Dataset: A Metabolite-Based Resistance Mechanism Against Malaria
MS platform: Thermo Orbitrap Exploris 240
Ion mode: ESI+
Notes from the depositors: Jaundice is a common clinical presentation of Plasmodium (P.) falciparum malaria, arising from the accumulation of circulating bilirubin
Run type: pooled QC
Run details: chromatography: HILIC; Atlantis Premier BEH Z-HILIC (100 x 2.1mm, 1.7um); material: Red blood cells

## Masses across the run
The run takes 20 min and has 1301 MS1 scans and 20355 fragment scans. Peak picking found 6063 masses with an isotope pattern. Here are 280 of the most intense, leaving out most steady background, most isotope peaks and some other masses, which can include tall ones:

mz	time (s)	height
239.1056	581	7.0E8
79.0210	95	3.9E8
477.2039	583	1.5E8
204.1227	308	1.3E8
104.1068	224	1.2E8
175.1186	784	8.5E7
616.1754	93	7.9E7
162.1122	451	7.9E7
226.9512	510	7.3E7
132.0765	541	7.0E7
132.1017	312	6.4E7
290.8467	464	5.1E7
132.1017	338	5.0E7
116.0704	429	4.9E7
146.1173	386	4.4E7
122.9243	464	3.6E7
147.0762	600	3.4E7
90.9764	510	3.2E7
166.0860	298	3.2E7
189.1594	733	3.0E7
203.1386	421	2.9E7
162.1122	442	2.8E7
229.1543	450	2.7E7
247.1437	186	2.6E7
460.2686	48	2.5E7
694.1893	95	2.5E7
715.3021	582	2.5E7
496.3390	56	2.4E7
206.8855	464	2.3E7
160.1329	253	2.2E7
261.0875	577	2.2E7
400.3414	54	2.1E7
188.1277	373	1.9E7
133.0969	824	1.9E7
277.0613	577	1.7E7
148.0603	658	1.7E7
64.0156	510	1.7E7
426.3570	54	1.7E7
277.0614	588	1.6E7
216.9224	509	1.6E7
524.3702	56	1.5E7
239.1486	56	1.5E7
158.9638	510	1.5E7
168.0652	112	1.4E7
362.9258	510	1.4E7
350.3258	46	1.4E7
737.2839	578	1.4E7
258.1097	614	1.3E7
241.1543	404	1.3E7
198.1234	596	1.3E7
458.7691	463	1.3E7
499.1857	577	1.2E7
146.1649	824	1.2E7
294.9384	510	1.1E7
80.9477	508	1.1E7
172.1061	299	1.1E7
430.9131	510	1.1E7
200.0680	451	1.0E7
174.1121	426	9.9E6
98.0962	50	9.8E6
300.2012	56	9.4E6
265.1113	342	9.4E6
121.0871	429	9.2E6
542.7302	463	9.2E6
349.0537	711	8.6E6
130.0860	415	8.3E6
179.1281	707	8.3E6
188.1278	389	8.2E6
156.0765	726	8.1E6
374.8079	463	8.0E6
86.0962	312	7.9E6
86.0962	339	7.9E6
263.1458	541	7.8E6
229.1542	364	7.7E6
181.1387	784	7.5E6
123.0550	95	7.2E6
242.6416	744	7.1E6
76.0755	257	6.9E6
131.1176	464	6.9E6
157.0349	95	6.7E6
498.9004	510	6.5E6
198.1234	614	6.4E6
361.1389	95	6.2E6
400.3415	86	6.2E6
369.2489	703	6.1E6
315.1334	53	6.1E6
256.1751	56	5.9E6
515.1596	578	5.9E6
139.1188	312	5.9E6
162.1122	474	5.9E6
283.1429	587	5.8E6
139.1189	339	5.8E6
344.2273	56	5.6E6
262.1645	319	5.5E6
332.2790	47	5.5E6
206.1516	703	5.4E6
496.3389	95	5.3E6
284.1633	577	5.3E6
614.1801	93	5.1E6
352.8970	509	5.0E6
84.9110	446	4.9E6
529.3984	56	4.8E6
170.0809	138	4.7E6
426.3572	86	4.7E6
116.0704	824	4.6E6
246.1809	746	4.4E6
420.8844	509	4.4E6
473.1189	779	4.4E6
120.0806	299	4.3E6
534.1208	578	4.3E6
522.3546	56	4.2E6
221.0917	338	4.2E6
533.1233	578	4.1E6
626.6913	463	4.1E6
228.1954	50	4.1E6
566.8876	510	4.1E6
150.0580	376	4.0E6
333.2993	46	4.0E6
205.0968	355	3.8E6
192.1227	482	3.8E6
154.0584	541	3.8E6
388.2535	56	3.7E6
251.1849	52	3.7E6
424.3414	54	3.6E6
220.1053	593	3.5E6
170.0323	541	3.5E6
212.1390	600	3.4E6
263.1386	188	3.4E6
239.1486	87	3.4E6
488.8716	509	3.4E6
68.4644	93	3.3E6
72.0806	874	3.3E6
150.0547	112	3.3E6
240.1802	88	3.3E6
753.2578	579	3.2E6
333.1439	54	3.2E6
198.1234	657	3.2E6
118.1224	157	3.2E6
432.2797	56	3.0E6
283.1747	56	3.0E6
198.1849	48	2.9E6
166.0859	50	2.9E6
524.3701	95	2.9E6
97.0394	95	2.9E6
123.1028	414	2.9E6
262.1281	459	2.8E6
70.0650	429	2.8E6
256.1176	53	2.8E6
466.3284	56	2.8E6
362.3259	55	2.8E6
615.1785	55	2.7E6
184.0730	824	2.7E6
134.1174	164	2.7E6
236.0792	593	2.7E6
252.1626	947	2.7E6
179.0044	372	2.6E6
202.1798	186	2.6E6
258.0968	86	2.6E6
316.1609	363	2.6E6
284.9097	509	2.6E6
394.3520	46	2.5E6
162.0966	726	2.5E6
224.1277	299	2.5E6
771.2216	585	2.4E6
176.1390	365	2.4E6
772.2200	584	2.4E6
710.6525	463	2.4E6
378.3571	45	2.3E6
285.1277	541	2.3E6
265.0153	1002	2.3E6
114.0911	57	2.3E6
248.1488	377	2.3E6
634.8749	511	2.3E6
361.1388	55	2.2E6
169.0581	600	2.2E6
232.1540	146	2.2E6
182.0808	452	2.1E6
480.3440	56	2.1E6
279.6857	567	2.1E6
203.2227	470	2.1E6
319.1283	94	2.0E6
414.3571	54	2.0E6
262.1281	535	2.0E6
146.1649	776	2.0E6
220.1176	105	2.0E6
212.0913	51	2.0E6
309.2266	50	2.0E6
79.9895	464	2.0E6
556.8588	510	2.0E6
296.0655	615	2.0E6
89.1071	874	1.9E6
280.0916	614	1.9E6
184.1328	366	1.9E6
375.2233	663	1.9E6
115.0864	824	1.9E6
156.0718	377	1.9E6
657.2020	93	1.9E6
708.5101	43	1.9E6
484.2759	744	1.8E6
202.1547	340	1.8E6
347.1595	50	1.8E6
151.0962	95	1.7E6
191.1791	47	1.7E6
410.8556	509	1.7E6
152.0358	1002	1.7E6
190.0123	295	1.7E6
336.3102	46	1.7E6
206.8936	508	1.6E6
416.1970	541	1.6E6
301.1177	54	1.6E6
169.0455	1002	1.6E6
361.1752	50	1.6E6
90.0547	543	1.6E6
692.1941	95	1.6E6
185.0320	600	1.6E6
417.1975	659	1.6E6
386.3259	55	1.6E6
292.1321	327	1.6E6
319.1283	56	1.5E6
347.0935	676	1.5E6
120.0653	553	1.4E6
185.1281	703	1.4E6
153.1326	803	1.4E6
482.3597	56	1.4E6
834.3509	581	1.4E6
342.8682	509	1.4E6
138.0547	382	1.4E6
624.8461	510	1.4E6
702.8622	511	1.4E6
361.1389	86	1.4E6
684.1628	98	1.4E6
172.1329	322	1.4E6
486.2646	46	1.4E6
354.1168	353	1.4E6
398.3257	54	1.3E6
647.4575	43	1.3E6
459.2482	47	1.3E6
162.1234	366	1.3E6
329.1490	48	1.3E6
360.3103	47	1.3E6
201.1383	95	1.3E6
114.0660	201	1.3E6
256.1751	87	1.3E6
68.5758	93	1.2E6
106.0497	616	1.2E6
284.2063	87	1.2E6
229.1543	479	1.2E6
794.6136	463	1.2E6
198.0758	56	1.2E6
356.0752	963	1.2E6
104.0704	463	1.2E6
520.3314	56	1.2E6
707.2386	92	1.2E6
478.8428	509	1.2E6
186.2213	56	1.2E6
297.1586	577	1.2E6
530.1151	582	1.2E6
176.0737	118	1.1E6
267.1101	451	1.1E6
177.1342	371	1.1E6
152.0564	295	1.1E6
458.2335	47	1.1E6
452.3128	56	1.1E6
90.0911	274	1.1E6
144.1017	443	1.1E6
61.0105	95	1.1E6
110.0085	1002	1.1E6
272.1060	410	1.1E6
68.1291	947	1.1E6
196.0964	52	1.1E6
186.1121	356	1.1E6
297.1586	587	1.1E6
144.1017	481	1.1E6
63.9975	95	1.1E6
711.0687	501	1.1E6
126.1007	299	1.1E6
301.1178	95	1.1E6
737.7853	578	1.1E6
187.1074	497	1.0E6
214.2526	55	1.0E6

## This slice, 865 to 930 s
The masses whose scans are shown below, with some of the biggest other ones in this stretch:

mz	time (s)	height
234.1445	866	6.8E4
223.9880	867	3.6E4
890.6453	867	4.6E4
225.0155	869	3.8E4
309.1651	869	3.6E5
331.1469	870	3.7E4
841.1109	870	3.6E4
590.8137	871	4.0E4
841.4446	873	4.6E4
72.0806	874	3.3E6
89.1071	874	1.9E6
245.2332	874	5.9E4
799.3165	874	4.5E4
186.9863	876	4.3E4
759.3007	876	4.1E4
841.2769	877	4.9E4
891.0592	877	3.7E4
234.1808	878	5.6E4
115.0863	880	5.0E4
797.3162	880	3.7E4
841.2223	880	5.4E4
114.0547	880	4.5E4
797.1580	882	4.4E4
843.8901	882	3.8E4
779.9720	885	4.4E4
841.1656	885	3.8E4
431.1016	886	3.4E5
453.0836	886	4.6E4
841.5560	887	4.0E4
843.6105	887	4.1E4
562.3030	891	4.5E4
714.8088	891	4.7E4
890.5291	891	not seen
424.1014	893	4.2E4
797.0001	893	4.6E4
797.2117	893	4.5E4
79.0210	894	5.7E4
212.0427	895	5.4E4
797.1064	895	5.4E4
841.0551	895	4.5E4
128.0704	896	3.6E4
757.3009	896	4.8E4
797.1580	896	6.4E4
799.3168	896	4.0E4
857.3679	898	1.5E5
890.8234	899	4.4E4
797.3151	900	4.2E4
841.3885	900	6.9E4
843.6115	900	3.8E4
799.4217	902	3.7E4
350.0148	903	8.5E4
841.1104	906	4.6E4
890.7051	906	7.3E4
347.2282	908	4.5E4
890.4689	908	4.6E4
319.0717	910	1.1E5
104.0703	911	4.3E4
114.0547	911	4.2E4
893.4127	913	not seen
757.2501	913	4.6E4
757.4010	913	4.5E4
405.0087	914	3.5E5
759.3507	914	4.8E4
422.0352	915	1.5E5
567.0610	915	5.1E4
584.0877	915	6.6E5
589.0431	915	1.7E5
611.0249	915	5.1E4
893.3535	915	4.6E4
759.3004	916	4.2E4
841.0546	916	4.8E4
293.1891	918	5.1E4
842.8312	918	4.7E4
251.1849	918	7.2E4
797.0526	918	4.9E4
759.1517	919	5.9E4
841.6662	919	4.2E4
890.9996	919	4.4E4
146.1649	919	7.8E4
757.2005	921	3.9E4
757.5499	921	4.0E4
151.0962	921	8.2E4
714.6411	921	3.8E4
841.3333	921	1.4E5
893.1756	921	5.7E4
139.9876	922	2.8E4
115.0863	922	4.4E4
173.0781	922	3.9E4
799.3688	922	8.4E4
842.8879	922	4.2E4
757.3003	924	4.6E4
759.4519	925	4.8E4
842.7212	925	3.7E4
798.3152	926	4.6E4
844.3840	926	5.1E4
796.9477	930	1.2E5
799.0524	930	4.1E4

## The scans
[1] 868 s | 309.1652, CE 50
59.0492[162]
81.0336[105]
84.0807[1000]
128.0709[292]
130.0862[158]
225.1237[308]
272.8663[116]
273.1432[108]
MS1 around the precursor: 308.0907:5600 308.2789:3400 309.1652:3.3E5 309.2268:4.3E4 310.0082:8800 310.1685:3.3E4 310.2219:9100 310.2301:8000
Tentative: fructosyl-lysine (C12H24N2O7, [M+H]+), NC(CCCCNCC(=O)C(O)C(O)C(O)CO)C(=O)O, or a close isomer. Class: Carboxylic acids and derivatives.
Annotated peaks: 81.0336 C5H5O+; 84.0807 C5H10N+; 128.0709 C6H10NO2+; 130.0862 C6H12NO2+; 225.1237 C11H17N2O3+

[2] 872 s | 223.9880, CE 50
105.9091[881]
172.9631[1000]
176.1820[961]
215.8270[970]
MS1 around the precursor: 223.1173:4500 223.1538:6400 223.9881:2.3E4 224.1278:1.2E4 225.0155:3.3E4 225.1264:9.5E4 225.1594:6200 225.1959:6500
Likely inorganic or metal-containing ion. Confidence 0.65.

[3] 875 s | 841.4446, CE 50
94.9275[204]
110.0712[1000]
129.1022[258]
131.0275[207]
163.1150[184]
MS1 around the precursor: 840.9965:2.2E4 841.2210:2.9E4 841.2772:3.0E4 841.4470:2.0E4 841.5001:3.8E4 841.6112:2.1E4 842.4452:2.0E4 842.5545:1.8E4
Not annotated. The spectrum may be mixed.

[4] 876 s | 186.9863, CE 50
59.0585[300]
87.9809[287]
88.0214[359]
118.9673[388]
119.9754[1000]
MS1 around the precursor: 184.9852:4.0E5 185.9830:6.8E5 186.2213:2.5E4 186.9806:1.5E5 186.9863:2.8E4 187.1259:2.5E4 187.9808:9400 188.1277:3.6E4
Likely inorganic or metal-containing ion. Confidence 0.65. The spectrum may be mixed.

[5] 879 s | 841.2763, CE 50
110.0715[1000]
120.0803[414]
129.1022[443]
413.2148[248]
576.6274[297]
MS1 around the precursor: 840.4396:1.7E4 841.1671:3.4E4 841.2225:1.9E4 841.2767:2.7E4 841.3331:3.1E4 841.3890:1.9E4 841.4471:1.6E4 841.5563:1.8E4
Not annotated. The spectrum may be mixed.

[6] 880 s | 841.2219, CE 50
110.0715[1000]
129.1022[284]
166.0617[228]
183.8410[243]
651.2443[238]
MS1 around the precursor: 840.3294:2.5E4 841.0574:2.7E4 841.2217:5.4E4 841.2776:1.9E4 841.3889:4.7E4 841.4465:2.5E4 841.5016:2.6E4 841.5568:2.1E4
Unknown. The spectrum may be mixed.

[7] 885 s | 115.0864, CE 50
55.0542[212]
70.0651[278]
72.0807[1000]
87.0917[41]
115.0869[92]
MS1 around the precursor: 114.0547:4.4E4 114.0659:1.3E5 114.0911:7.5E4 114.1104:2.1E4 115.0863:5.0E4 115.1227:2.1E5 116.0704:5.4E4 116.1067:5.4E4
C5H11N2O+; most likely C5H10N2O as [M+H]+. No structure assigned. Confidence 0.90. The spectrum may be mixed.
Annotated peaks: 55.0542 C4H7+ loss of CH4N2O; 70.0651 C4H8N+ loss of CH3NO; 72.0807 C4H10N+ loss of HNCO; 87.0917 C4H11N2+ loss of CO; 115.0869 C5H11N2O+ (precursor)

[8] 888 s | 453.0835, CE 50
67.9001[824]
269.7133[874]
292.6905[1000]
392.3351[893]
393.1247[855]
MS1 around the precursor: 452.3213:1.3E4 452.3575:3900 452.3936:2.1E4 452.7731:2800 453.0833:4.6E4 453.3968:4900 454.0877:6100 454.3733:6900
Likely inorganic or metal-containing ion. Confidence 0.65.

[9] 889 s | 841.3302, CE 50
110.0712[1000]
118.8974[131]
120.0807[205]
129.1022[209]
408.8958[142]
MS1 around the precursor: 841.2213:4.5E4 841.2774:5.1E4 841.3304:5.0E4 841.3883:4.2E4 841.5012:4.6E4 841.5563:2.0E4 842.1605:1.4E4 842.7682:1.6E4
Unassigned. The spectrum may be mixed.

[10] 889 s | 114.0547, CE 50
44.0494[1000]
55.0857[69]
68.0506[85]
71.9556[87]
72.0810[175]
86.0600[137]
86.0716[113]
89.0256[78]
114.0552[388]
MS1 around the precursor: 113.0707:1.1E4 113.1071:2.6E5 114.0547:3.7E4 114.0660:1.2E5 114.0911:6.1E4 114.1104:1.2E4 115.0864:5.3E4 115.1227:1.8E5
The ion is C5H8NO2+. A better scan would help confirm this. Confidence 0.98. The spectrum may be mixed.
Possible structures (probability): N-acetylalanine, CC(=O)NC(C)C(=O)O as [M+H-H2O]+, p=0.24; 1-methylpyrrole-2,4-diol, Cn1cc(O)cc1O as [M+H]+, p=0.04; something else, p=0.72
Annotated peaks: 44.0494 C2H6N+ loss of C3H2O2; 86.0600 C4H8NO+ loss of CO; 114.0552 C5H8NO2+ (precursor)

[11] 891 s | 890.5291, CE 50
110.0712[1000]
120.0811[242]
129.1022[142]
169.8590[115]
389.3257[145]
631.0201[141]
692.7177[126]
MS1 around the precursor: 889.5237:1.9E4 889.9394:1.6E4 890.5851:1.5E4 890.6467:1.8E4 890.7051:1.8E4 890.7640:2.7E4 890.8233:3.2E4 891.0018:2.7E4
Tentative composition C46H69N10O8+. The selected precursor is its M+1 isotope peak. Confidence 0.73.

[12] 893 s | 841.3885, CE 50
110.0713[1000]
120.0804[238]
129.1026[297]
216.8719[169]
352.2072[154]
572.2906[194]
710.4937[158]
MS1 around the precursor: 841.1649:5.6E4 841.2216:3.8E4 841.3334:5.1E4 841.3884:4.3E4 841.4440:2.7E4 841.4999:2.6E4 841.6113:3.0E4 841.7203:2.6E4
No confident match or formula. The spectrum may be mixed.

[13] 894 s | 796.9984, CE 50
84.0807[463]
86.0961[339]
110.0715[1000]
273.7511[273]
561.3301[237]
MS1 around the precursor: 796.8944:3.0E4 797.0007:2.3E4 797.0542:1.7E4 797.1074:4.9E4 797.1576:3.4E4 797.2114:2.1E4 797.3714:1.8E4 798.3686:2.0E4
Not annotated. The spectrum may be mixed.

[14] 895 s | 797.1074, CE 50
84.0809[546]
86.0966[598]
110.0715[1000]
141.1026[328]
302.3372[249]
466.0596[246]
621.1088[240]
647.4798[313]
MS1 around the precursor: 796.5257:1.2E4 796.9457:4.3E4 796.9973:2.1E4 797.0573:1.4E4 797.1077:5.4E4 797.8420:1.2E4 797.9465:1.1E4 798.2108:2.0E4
Unassigned. The spectrum may be mixed.

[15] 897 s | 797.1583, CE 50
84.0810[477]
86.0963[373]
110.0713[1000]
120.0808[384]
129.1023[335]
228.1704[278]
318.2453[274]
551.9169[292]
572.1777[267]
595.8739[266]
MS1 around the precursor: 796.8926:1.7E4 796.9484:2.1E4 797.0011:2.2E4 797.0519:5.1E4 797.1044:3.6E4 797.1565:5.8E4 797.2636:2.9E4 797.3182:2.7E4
Unassigned. The spectrum may be mixed.

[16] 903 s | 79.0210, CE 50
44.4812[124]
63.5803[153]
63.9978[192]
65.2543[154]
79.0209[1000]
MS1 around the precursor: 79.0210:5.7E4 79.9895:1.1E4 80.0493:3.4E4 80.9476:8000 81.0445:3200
The ion is C2H7OS+. A better scan would help confirm this.

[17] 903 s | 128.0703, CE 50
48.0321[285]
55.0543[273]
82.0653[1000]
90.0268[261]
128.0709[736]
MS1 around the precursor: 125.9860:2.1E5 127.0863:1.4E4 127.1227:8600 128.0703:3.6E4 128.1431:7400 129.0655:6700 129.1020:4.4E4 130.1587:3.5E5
C6H10NO2+; most likely C6H9NO2 as [M+H]+. No structure assigned. Confidence 0.80.
Possible structures for C6H9NO2 [M+H]+ (probability): 4-Methylene-proline, C=C1CNC(C(=O)O)C1, p=0.19; 2,3,4,5-tetrahydropyridine-2-carboxylic acid, O=C(O)C1CCCC=N1, p=0.10; [(2R)-4-methylidenepyrrolidin-2-yl] formate, C=C1CNC(OC=O)C1, p=0.06; something else, p=0.65
Annotated peaks: 55.0543 C4H7+ loss of C2H3NO2; 82.0653 C5H8N+ loss of CH2O2; 128.0709 C6H10NO2+ (precursor)

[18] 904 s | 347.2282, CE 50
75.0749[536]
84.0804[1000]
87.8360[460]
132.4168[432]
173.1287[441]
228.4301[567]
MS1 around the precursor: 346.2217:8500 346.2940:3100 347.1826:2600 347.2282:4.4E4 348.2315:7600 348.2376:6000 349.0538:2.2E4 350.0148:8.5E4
Tentative composition C15H31N4O5+. Much of the strong signal is not assigned to this ion.

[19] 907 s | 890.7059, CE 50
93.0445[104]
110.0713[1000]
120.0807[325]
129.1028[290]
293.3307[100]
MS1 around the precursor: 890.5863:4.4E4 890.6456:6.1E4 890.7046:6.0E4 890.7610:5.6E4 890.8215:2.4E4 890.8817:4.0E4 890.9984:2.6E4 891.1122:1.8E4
Not annotated. The spectrum may be mixed.

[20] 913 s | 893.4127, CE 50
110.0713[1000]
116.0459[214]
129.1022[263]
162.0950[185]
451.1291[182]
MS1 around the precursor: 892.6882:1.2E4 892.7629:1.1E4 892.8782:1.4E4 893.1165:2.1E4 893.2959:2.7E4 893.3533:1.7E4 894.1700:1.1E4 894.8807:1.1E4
No confident match or formula.

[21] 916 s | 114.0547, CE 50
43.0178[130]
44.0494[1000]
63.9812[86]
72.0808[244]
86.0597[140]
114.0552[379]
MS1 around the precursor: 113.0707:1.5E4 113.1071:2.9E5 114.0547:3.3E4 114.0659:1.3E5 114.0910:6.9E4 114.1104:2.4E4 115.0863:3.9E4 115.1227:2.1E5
The ion is C5H8NO2+. Confidence 1.00. The spectrum may be mixed.
Possible structures (probability): N-acetylalanine, CC(=O)NC(C)C(=O)O as [M+H-H2O]+, p=0.27; 1-methylpyrrole-2,4-diol, Cn1cc(O)cc1O as [M+H]+, p=0.04; something else, p=0.69
Annotated peaks: 43.0178 C2H3O+ loss of C3H5NO; 44.0494 C2H6N+ loss of C3H2O2; 86.0597 C4H8NO+ loss of CO; 114.0552 C5H8NO2+ (precursor)

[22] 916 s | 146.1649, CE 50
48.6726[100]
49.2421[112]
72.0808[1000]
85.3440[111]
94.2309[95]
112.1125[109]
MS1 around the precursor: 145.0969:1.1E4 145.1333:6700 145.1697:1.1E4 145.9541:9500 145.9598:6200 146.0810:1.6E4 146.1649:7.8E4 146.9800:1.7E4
Likely spermidine, NCCCCNCCCN or a close isomer (C7H19N3, [M+H]+). Confidence 0.84. Likely class: Organonitrogen compounds.
Possible structures for C7H19N3 [M+H]+ (probability): spermidine, NCCCCNCCCN, p=0.47; something else, p=0.53
Annotated peaks: 72.0808 C4H10N+ loss of C3H10N2

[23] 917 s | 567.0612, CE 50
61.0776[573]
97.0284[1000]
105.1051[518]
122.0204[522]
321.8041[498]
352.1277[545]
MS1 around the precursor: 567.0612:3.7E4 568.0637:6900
Tentative composition C15H25N2O17P2+. Confidence 0.75.
Possible structures for C15H24N2O17P2 [M+H]+ (probability): O=c1ccn(C2OC(COP(=O)(O)OP(=O)(O)OC3OC(C(O)CO)C(O)C3O)C(O)C2O)c(=O)[nH]1, p=0.26; Uridine diphosphate glucose, O=c1nc(O)ccn1C1OC(COP(=O)(O)OP(=O)(O)OC2OC(CO)C(O)C(O)C2O)C(O)C1O, p=0.09; O=c1ccn(C2OC(COP(=O)(O)OP(=O)(O)OCC3(O)OC(CO)C(O)C3O)C(O)C2O)c(=O)[nH]1, p=0.06; O=c1ccn(C2OC(COP(=O)(O)OP(=O)(O)OC3C(O)C(O)C(O)C(O)C3O)C(O)C2O)c(=O)[nH]1, p=0.05; O=CC(O)C(O)C(O)C(CO)OP(=O)(OCC1OC(n2ccc(=O)[nH]c2=O)C(O)C1O)OP(=O)(O)O, p=0.05; something else, p=0.49
Annotated peaks: 97.0284 C5H5O2+

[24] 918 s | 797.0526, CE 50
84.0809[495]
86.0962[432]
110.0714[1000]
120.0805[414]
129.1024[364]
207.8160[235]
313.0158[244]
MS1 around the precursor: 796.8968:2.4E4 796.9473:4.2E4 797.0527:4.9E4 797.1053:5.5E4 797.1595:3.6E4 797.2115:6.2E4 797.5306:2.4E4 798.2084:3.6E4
Unassigned. The spectrum may be mixed.

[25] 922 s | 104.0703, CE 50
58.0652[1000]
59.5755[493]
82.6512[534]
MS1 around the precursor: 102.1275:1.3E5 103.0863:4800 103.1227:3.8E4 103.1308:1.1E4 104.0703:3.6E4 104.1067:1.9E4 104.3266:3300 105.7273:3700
The ion is C4H10NO2+. A better scan would help confirm this.

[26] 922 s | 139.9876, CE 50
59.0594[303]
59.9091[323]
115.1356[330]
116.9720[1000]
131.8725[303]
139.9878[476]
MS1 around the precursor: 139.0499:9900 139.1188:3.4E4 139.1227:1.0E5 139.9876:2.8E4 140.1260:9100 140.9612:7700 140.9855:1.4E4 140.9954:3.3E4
Likely inorganic or metal-containing ion. Confidence 0.65.

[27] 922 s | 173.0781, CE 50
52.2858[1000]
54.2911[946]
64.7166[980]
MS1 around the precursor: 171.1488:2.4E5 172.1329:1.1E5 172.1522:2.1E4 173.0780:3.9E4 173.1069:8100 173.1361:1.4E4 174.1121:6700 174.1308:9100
The ion is C6H14NaO4+. Another ion of the same compound would help confirm this. Much of the strong signal is not assigned to this ion. The spectrum may be mixed.

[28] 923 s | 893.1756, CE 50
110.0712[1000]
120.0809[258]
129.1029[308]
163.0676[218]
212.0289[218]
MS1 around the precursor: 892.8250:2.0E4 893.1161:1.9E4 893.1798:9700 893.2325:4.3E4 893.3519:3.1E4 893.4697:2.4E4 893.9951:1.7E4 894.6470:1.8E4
Unknown. The spectrum may be mixed.

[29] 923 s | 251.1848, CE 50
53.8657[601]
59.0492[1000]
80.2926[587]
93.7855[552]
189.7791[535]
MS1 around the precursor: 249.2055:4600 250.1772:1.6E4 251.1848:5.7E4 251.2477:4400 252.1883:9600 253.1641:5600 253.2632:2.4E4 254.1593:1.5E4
The ion is C12H27O5+. A better scan would help confirm this. Much of the strong signal is not assigned to this ion.

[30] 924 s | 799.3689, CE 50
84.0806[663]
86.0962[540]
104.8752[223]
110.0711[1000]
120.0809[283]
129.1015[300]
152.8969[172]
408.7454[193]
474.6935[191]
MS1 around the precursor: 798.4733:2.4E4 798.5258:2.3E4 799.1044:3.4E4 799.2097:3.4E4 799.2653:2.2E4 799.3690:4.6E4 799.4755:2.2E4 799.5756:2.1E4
Not annotated. The spectrum may be mixed.

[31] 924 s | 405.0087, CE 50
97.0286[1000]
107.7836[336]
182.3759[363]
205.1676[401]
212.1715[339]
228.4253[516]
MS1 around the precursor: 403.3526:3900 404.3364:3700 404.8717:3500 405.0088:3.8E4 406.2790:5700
Tentatively Uridine 5'-diphosphate, O=c1ccn(C2OC(COP(=O)(O)OP(=O)(O)O)C(O)C2O)c(=O)[nH]1 (C9H14N2O12P2, [M+H]+). Much of the strong signal is not assigned to this ion.

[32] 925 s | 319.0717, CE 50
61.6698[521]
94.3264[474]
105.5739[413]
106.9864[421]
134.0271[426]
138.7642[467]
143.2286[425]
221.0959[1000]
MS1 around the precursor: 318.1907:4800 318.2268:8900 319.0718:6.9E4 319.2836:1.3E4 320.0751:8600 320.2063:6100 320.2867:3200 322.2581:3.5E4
The ion is C8H20N2O7PS+. A better scan would help confirm this. Much of the strong signal is not assigned to this ion.

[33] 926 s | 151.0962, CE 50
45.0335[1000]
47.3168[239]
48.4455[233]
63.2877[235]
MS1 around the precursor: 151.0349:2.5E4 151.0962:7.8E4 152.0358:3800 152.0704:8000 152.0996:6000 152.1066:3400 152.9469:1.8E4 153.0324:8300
[M+H]+ of C6H14O4, probably Triethylene glycol, OCCOCCOCCO. Confidence 0.72. Likely class: Organooxygen compounds. A better scan would help confirm this.
Possible structures for C6H14O4 [M+H]+ (probability): Triethylene glycol, OCCOCCOCCO, p=0.72; something else, p=0.28
Annotated peaks: 45.0335 C2H5O+

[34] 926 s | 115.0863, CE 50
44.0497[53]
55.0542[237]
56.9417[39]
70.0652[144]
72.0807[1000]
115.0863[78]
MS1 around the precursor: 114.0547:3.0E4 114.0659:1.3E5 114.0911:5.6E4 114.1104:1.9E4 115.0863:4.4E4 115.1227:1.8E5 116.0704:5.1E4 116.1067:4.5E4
C5H11N2O+; most likely C5H10N2O as [M+H]+. No structure assigned. Confidence 0.90. The spectrum may be mixed.
Annotated peaks: 44.0497 C2H6N+ loss of C3H5NO; 55.0542 C4H7+ loss of CH4N2O; 70.0652 C4H8N+ loss of CH3NO; 72.0807 C4H10N+ loss of HNCO; 115.0863 C5H11N2O+ (precursor)

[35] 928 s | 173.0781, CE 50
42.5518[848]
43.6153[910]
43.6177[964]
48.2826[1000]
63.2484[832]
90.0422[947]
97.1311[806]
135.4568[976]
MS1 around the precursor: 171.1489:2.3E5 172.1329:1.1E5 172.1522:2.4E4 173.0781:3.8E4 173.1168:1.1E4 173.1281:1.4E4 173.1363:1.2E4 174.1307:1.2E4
The ion is C6H14NaO4+. Another ion of the same compound would help confirm this. Much of the strong signal is not assigned to this ion. The spectrum may be mixed.

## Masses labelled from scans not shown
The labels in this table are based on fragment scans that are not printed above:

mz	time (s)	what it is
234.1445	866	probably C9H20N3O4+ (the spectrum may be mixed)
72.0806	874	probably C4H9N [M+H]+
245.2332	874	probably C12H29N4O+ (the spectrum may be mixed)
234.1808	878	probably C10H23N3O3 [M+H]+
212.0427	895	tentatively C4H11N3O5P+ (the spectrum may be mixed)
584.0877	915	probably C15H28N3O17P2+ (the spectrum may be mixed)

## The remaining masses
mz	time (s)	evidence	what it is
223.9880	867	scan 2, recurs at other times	probably an inorganic or metal-containing ion (perhaps background, or a peak's tail)
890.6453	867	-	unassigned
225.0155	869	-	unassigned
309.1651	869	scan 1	tentatively fructosyl-lysine or an isomer, C12H24N2O7 [M+H]+
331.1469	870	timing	probably [M+Na]+ of the molecule that gives 309.1651 (tentatively fructosyl-lysine or an isomer)
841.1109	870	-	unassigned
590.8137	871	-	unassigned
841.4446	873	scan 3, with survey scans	probably an isotope peak of 841.1109
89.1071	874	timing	probably [M+NH4]+ of the molecule that gives 72.0806 (C4H9N)
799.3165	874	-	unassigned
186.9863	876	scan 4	probably an inorganic or metal-containing ion
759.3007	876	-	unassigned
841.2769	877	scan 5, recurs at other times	unassigned (perhaps background, or a peak's tail)
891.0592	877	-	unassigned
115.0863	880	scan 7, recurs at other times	probably C5H10N2O [M+H]+ (the spectrum may be mixed) (perhaps background, or a peak's tail)
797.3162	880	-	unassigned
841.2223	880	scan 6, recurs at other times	unassigned (perhaps background, or a peak's tail)
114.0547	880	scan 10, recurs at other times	probably C5H8NO2+ (the spectrum may be mixed) (perhaps background, or a peak's tail)
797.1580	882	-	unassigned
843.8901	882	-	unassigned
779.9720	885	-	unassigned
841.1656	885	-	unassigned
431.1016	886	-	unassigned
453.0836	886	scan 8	probably an inorganic or metal-containing ion
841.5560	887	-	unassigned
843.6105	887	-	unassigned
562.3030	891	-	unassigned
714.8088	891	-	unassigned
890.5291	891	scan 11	perhaps an isotope peak of C46H69N10O8+ (not in the survey scan, so doubtful)
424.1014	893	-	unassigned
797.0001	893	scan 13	unassigned
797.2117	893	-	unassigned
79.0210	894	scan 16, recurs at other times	probably C2H7OS+ (perhaps background, or a peak's tail)
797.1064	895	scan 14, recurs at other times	unassigned (perhaps background, or a peak's tail)
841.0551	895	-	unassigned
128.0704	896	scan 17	probably C6H9NO2 [M+H]+
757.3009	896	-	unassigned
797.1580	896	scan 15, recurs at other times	unassigned (perhaps background, or a peak's tail)
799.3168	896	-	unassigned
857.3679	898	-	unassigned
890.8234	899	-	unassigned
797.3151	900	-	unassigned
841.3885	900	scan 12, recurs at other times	unassigned (perhaps background, or a peak's tail)
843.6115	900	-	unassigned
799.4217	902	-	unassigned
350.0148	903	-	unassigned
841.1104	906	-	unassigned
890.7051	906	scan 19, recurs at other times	unassigned (perhaps background, or a peak's tail)
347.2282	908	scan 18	tentatively C15H31N4O5+ (the spectrum may be mixed)
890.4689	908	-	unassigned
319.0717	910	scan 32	probably C8H20N2O7PS+ (the spectrum may be mixed)
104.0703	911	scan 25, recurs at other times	probably C4H10NO2+ (perhaps background, or a peak's tail)
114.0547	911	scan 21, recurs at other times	C5H8NO2+ (the spectrum may be mixed) (perhaps background, or a peak's tail)
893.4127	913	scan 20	unassigned
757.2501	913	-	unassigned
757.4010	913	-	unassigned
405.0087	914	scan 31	tentatively Uridine 5'-diphosphate, C9H14N2O12P2 [M+H]+ (the spectrum may be mixed)
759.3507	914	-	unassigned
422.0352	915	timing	probably [M+NH4]+ of the molecule that gives 405.0087 (tentatively Uridine 5'-diphosphate)
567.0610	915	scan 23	tentatively C15H25N2O17P2+, which with 589.0431 and 611.0249 fits [M+H]+ of C15H24N2O17P2
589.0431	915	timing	probably [M+Na]+ of the molecule that gives 567.0610 (tentatively C15H24N2O17P2)
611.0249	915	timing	probably [M+2Na-H]+ of the molecule that gives 567.0610 (tentatively C15H24N2O17P2)
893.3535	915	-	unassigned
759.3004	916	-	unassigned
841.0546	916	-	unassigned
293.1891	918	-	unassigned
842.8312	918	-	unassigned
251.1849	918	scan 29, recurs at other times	probably C12H27O5+ (the spectrum may be mixed) (perhaps background, or a peak's tail)
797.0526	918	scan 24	unassigned
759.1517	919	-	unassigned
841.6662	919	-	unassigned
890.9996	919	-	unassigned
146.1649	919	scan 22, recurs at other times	likely spermidine or an isomer, C7H19N3 [M+H]+ (perhaps background, or a peak's tail)
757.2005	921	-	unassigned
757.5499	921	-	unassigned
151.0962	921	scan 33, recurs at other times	likely Triethylene glycol, C6H14O4 [M+H]+, usually a lab contaminant (perhaps background, or a peak's tail)
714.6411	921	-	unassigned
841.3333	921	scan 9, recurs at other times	unassigned (perhaps background, or a peak's tail)
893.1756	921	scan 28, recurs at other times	unassigned (perhaps background, or a peak's tail)
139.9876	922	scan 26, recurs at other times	probably an inorganic or metal-containing ion (perhaps background, or a peak's tail)
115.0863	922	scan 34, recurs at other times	probably C5H10N2O [M+H]+ (the spectrum may be mixed) (perhaps background, or a peak's tail)
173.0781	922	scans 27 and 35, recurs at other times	probably C6H14NaO4+ (the spectrum may be mixed) (perhaps background, or a peak's tail)
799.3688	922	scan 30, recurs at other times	unassigned (perhaps background, or a peak's tail)
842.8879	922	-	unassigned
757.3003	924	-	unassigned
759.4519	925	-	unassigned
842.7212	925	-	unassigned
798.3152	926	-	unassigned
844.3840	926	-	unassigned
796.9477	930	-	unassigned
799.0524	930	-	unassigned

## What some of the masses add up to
- At 869 s, 2 masses probably come from one molecule, tentatively fructosyl-lysine or an isomer (C12H24N2O7): 309.1651 [M+H]+ and 331.1469 [M+Na]+.
- At 874 s, 2 masses probably come from one molecule, C4H9N: 72.0806 [M+H]+ and 89.1071 [M+NH4]+.
- At 914 s, 2 masses probably come from one molecule, tentatively Uridine 5'-diphosphate (C9H14N2O12P2): 405.0087 [M+H]+ and 422.0352 [M+NH4]+.
- At 915 s, 3 masses probably come from one molecule, C15H24N2O17P2: 567.0610 [M+H]+, 589.0431 [M+Na]+ and 611.0249 [M+2Na-H]+.